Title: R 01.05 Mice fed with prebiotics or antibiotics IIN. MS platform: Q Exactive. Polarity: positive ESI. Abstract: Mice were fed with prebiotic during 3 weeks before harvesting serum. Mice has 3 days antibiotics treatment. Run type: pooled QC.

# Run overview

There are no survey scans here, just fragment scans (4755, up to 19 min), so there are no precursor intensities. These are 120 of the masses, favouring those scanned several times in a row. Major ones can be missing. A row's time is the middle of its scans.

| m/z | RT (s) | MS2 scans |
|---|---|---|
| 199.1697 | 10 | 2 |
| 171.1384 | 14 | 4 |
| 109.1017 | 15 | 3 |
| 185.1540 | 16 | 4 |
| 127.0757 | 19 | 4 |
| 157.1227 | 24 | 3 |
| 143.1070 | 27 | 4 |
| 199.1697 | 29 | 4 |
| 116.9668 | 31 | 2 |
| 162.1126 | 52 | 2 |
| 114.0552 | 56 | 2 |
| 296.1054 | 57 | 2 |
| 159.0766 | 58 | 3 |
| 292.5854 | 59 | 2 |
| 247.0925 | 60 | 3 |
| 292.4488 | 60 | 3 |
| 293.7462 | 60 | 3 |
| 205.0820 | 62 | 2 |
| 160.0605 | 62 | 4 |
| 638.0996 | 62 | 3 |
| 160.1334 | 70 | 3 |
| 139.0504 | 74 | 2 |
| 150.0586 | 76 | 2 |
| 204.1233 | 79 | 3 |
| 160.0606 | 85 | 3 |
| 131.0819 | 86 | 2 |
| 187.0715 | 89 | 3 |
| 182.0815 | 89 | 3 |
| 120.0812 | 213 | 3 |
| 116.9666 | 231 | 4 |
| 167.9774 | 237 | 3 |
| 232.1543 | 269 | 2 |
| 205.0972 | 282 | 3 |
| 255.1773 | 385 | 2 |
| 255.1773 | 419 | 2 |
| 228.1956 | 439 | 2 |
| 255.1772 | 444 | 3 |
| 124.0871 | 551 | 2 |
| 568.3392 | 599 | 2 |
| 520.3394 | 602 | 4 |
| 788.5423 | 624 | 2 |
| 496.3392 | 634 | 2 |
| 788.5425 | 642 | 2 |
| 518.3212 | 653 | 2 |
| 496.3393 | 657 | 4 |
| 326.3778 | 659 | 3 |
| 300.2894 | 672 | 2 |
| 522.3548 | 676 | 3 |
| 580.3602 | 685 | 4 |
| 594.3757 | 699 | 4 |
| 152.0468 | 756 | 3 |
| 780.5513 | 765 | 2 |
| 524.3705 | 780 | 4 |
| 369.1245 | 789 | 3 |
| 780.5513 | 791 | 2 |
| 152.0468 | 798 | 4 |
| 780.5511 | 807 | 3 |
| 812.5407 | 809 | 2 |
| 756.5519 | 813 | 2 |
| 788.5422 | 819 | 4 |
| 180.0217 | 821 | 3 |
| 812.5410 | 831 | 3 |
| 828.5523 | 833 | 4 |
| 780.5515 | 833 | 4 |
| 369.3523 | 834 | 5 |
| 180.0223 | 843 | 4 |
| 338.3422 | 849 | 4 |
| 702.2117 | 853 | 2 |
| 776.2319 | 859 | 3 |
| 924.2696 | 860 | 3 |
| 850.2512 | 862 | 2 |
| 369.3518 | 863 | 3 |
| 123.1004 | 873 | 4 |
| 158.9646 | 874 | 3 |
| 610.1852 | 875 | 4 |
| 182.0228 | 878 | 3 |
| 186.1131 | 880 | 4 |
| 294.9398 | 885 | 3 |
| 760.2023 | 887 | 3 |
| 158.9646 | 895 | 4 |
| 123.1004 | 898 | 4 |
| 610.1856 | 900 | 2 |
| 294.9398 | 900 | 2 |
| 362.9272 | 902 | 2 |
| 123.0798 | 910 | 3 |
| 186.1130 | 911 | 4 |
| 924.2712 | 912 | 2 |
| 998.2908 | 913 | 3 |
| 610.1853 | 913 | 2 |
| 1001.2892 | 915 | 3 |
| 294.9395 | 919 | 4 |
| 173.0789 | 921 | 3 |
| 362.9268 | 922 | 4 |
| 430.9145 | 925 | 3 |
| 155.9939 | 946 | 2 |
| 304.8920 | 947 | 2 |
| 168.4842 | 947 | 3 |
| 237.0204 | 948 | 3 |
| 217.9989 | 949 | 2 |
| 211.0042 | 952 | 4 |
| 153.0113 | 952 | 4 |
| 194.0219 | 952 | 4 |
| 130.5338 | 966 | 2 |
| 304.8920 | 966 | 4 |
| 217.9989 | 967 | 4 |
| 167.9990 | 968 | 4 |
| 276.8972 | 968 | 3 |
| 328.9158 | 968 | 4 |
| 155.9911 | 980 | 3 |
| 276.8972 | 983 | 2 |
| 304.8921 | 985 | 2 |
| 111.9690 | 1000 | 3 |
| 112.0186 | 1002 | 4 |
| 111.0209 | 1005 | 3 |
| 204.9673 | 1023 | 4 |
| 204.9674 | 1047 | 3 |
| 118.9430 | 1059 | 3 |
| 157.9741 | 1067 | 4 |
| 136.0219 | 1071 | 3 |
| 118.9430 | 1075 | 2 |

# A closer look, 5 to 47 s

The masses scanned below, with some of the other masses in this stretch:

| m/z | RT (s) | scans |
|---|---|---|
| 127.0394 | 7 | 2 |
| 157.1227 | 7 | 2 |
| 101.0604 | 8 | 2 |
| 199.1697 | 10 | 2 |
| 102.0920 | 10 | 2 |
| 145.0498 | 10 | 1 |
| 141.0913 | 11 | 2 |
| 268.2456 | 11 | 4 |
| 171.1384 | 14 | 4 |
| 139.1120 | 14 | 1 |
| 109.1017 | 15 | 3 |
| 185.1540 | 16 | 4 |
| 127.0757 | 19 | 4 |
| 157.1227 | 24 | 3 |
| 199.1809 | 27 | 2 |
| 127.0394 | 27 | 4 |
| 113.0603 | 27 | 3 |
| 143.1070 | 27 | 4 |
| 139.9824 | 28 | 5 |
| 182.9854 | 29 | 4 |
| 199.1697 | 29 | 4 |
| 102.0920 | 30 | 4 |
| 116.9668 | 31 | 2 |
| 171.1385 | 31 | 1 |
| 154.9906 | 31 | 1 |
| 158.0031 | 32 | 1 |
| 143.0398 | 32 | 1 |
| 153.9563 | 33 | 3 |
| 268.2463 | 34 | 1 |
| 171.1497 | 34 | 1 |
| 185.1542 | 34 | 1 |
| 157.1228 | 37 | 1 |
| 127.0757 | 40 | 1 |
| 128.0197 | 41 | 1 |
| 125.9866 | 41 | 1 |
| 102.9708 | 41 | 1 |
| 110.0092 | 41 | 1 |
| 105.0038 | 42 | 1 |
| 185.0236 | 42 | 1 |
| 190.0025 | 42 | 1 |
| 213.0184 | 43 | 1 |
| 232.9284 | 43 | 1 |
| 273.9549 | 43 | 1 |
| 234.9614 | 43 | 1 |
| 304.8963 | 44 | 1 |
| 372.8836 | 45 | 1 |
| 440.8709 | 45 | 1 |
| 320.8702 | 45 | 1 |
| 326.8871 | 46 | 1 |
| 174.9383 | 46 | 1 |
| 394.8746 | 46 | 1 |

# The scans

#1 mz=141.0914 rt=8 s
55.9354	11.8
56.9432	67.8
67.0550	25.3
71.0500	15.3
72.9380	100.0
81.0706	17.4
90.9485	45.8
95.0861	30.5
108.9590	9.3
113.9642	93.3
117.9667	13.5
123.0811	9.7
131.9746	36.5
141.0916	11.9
Ion C8H13O2+, likely [M+H]+ of C8H12O2; structure open. Much of the strong signal is not assigned to this ion.

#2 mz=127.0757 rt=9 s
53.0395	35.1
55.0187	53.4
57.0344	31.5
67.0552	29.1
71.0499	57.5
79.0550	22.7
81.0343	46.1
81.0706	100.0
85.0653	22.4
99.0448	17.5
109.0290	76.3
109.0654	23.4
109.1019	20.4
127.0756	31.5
Ion C7H11O2+, likely [M+H]+ of C7H10O2; structure open.
Peaks:
- m/z 53.0395 C4H5+
- m/z 55.0187 C3H3O+
- m/z 57.0344 C3H5O+
- m/z 67.0552 C5H7+
- m/z 71.0499 C4H7O+
- m/z 79.0550 C6H7+
- m/z 81.0343 C5H5O+
- m/z 81.0706 C6H9+
- m/z 85.0653 C5H9O+
- m/z 99.0448 C5H7O2+
- m/z 109.0654 C7H9O+
- m/z 127.0756 C7H11O2+ (precursor)

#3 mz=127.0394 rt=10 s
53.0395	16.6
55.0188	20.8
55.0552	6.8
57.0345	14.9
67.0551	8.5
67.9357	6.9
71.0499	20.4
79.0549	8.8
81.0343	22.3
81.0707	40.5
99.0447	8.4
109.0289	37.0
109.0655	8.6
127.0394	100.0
The ion is C6H7O3+. Likely class: Pyrans.
Peaks:
- m/z 53.0395 C4H5+
- m/z 55.0188 C3H3O+
- m/z 55.0552 C4H7+
- m/z 57.0345 C3H5O+
- m/z 71.0499 C4H7O+
- m/z 81.0343 C5H5O+
- m/z 99.0447 C5H7O2+
- m/z 109.0289 C6H5O2+
- m/z 127.0394 C6H7O3+ (precursor)

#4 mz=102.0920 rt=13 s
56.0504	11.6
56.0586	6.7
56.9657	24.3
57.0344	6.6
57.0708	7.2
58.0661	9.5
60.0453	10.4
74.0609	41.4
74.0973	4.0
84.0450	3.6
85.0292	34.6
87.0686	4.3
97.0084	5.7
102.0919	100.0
Best ion formula, uncertain: C5H12NO+.
Peaks:
- m/z 56.0504 C3H6N+
- m/z 57.0344 C3H5O+
- m/z 57.0708 C4H9+
- m/z 58.0661 C3H8N+
- m/z 60.0453 C2H6NO+
- m/z 74.0609 C3H8NO+
- m/z 74.0973 C4H12N+
- m/z 102.0919 C5H12NO+ (precursor)

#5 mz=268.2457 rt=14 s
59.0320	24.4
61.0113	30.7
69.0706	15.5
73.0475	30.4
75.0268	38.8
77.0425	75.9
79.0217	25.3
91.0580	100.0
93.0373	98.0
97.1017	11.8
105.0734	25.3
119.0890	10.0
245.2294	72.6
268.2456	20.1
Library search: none. No formula scored well.

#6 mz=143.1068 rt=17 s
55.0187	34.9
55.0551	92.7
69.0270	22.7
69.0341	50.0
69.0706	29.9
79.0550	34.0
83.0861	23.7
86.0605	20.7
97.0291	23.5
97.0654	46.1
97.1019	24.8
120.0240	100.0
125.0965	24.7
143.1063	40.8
The ion is C8H15O2+.
Possible structures for C8H14O2 [M+H]+ (probability):
- CCCC1CCCC(=O)O1: 0.22
- ethyl 2-hexenoate, CCCC=CC(=O)OCC: 0.13
- 3-Hexenyl acetate, CCC=CCCOC(C)=O: 0.12
- not listed: 0.53
Peaks:
- m/z 55.0187 C3H3O+
- m/z 55.0551 C4H7+
- m/z 69.0341 C4H5O+
- m/z 69.0706 C5H9+
- m/z 79.0550 C6H7+
- m/z 83.0861 C6H11+
- m/z 97.0654 C6H9O+
- m/z 97.1019 C7H13+
- m/z 125.0965 C8H13O+
- m/z 143.1063 C8H15O2+ (precursor)

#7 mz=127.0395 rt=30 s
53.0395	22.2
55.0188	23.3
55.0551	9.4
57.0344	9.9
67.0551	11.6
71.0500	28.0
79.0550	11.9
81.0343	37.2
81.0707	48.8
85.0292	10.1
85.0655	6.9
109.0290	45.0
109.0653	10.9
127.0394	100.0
The ion is C6H7O3+.
Peaks:
- m/z 53.0395 C4H5+
- m/z 55.0188 C3H3O+
- m/z 55.0551 C4H7+
- m/z 57.0344 C3H5O+
- m/z 71.0500 C4H7O+
- m/z 81.0343 C5H5O+
- m/z 85.0292 C4H5O2+
- m/z 109.0290 C6H5O2+
- m/z 127.0394 C6H7O3+ (precursor)

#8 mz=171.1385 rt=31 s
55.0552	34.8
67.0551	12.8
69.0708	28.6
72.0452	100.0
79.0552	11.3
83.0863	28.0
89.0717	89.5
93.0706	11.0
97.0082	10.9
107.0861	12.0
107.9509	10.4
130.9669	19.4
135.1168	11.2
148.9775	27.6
Ion C10H19O2+, likely [M+H]+ of C10H18O2; structure open.

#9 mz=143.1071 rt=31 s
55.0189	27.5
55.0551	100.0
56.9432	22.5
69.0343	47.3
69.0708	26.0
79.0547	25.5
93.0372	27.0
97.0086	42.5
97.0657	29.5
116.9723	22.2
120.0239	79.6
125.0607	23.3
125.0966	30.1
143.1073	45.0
Ion C8H15O2+, likely [M+H]+ of C8H14O2; structure open.
Possible structures for C8H14O2 [M+H]+ (probability):
- ethyl 2-hexenoate, CCCC=CC(=O)OCC: 0.21
- Ethyl 2-methyl-4-pentenoate, C=CCC(C)C(=O)OCC: 0.09
- 6-ethoxy-2-methyl-3,6-dihydro-2H-pyran, CCOC1C=CCC(C)O1: 0.04
- not listed: 0.66
Peaks:
- m/z 55.0189 C3H3O+
- m/z 55.0551 C4H7+
- m/z 69.0343 C4H5O+
- m/z 69.0708 C5H9+
- m/z 79.0547 C6H7+
- m/z 97.0657 C6H9O+
- m/z 125.0966 C8H13O+
- m/z 143.1073 C8H15O2+ (precursor)

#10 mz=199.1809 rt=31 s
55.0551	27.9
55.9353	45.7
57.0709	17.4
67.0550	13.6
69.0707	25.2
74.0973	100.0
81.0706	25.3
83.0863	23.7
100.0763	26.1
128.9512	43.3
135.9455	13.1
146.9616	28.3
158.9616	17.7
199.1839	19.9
Best ion formula, uncertain: C11H23N2O+.
Possible structures for C11H22N2O [M+H]+ (probability):
- 3-cyclohexyl-1,1-diethylurea, CCN(CC)C(=O)NC1CCCCC1: 0.35
- not listed: 0.65
Peaks:
- m/z 55.0551 C4H7+
- m/z 57.0709 C4H9+
- m/z 67.0550 C5H7+
- m/z 69.0707 C5H9+
- m/z 74.0973 C4H12N+
- m/z 81.0706 C6H9+
- m/z 83.0863 C6H11+
- m/z 100.0763 C5H10NO+

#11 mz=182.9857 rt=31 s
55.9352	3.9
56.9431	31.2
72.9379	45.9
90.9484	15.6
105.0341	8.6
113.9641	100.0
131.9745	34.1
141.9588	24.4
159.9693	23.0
Likely inorganic or metal-containing ion.

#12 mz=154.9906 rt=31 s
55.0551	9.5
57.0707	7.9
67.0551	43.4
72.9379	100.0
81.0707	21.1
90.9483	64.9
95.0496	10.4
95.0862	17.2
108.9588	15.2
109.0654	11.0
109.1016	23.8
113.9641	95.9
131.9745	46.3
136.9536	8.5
Probably not a sample metabolite as such: iron adduct ion, FeC4H7N2O+.

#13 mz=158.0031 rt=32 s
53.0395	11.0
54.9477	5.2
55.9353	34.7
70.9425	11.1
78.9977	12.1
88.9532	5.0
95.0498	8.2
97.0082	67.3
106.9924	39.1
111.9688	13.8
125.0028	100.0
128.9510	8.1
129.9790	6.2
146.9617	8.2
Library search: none. No formula scored well.

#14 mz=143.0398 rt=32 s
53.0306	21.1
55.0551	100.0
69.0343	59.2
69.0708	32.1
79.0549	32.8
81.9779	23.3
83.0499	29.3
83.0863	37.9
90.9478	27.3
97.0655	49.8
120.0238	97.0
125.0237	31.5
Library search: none. No formula scored well.

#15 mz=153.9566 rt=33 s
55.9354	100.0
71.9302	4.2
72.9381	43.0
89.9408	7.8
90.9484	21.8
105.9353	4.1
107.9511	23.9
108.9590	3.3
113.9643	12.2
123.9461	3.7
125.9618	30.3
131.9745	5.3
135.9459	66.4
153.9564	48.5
Likely inorganic or metal-containing ion.

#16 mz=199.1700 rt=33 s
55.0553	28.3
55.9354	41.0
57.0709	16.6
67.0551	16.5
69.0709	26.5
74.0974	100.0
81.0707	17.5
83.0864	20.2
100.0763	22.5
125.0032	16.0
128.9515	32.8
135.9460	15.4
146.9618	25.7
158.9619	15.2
Ion C12H23O2+, likely [M+H]+ of C12H22O2; structure open. Much of the strong signal is not assigned to this ion.

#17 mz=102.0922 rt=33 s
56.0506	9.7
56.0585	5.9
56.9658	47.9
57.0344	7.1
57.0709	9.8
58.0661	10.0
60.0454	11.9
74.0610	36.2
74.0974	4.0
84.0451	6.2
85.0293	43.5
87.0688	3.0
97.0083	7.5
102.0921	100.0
Best ion formula, uncertain: C5H12NO+.

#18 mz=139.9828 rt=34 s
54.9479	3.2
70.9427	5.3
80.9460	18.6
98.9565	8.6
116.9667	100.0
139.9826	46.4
Likely inorganic or metal-containing ion.

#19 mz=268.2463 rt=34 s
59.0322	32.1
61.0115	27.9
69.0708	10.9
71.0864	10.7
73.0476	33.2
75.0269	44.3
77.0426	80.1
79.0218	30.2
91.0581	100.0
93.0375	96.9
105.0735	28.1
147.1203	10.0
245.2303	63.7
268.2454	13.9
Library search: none. No formula scored well.

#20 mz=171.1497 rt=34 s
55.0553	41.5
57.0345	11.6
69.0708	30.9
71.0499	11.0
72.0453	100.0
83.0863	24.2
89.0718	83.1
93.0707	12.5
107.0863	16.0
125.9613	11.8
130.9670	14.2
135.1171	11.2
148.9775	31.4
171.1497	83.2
Ion C9H19N2O+, likely [M+H]+ of C9H18N2O; structure open.
Possible structures for C9H18N2O [M+H]+ (probability):
- 3-Cyclohexyl-1,1-dimethylurea, CN(C)C(=O)NC1CCCCC1: 0.10
- not listed: 0.90
Peaks:
- m/z 55.0553 C4H7+
- m/z 57.0345 C3H5O+
- m/z 69.0708 C5H9+
- m/z 71.0499 C4H7O+
- m/z 72.0453 C3H6NO+
- m/z 83.0863 C6H11+
- m/z 89.0718 C3H9N2O+
- m/z 93.0707 C7H9+
- m/z 107.0863 C8H11+
- m/z 171.1497 C9H19N2O+ (precursor)

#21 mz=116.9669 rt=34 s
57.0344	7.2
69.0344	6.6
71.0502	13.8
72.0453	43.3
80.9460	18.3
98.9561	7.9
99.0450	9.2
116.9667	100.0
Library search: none. No formula scored well. Losses from the precursor: H2O to 98.9561, 2 H2O to 80.9460.

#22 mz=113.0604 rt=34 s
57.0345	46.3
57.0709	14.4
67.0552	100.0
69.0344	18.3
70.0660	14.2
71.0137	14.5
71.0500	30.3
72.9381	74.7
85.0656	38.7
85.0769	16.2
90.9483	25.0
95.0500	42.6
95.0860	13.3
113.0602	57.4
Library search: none. No formula scored well. Losses from the precursor: H2O to 95.0500, CO to 85.0656, C2H2O to 71.0500, CH2O2 to 67.0552.

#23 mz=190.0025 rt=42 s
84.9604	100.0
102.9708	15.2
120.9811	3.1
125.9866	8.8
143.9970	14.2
Likely inorganic or metal-containing ion.

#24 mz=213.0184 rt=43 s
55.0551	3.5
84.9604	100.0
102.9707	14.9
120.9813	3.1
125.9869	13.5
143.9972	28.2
Probably not a sample metabolite as such: calcium adduct ion, CaC6H9N2O4+.

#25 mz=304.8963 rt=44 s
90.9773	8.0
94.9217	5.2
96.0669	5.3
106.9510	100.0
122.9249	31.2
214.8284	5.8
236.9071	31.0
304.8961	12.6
Likely inorganic or metal-containing ion.

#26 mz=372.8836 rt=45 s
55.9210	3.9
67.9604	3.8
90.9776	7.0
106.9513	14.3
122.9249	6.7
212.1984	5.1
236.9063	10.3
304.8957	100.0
Likely inorganic or metal-containing ion.

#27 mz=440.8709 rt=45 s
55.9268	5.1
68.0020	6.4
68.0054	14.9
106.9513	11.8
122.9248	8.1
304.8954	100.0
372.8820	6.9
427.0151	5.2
Likely inorganic or metal-containing ion.

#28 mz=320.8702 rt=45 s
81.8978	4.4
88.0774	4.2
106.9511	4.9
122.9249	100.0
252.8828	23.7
Likely inorganic or metal-containing ion.

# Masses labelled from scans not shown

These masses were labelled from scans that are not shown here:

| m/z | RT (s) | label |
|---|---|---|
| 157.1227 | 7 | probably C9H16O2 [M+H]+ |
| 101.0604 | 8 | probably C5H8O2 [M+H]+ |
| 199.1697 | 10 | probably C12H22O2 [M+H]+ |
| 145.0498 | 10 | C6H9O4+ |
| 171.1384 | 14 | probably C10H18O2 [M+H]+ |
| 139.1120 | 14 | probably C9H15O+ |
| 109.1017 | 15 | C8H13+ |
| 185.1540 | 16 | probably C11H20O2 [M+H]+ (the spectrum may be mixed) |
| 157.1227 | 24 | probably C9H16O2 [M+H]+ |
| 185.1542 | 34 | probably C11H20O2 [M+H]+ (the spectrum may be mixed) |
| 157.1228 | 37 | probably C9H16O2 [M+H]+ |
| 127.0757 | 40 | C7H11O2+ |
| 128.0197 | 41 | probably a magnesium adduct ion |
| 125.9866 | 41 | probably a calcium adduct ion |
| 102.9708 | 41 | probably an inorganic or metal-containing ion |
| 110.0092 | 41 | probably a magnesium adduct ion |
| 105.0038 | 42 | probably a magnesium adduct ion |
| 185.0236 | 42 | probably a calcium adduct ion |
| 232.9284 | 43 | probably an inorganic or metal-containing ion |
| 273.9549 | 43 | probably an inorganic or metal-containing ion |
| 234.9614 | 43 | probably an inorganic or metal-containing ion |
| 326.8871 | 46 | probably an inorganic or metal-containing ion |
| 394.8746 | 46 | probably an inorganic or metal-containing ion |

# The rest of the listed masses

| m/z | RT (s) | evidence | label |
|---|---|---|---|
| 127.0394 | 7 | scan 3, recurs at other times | C6H7O3+ (perhaps background, or a peak's tail) |
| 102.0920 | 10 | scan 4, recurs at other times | tentatively C5H12NO+ (perhaps background, or a peak's tail) |
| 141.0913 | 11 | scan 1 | probably C8H12O2 [M+H]+ (the spectrum may be mixed) |
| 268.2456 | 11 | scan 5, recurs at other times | unlabelled (perhaps background, or a peak's tail) |
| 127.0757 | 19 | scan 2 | probably C7H10O2 [M+H]+ |
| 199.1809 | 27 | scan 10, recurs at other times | tentatively C11H23N2O+ (perhaps background, or a peak's tail) |
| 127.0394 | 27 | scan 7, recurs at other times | C6H7O3+ (perhaps background, or a peak's tail) |
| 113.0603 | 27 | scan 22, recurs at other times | unlabelled (perhaps background, or a peak's tail) |
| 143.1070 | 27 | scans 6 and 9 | probably C8H14O2 [M+H]+ |
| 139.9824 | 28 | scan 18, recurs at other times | probably an inorganic or metal-containing ion (perhaps background, or a peak's tail) |
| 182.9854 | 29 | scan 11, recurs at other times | probably an inorganic or metal-containing ion (perhaps background, or a peak's tail) |
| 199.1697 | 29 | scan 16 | probably C12H22O2 [M+H]+ (the spectrum may be mixed) |
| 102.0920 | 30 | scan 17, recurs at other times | tentatively C5H12NO+ (perhaps background, or a peak's tail) |
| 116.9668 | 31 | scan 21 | unlabelled |
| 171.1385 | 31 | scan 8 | probably C10H18O2 [M+H]+ |
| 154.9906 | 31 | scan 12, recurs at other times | probably an iron adduct ion (perhaps background, or a peak's tail) |
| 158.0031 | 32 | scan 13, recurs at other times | unlabelled (perhaps background, or a peak's tail) |
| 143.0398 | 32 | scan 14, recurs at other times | unlabelled (perhaps background, or a peak's tail) |
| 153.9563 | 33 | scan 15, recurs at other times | probably an inorganic or metal-containing ion (perhaps background, or a peak's tail) |
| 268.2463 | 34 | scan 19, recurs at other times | unlabelled (perhaps background, or a peak's tail) |
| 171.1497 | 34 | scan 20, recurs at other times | probably C9H18N2O [M+H]+ (perhaps background, or a peak's tail) |
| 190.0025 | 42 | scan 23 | probably an inorganic or metal-containing ion |
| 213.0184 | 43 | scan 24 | probably a calcium adduct ion |
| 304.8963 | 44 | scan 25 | probably an inorganic or metal-containing ion |
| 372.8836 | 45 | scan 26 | probably an inorganic or metal-containing ion |
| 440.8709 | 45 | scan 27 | probably an inorganic or metal-containing ion |
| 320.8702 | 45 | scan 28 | probably an inorganic or metal-containing ion |
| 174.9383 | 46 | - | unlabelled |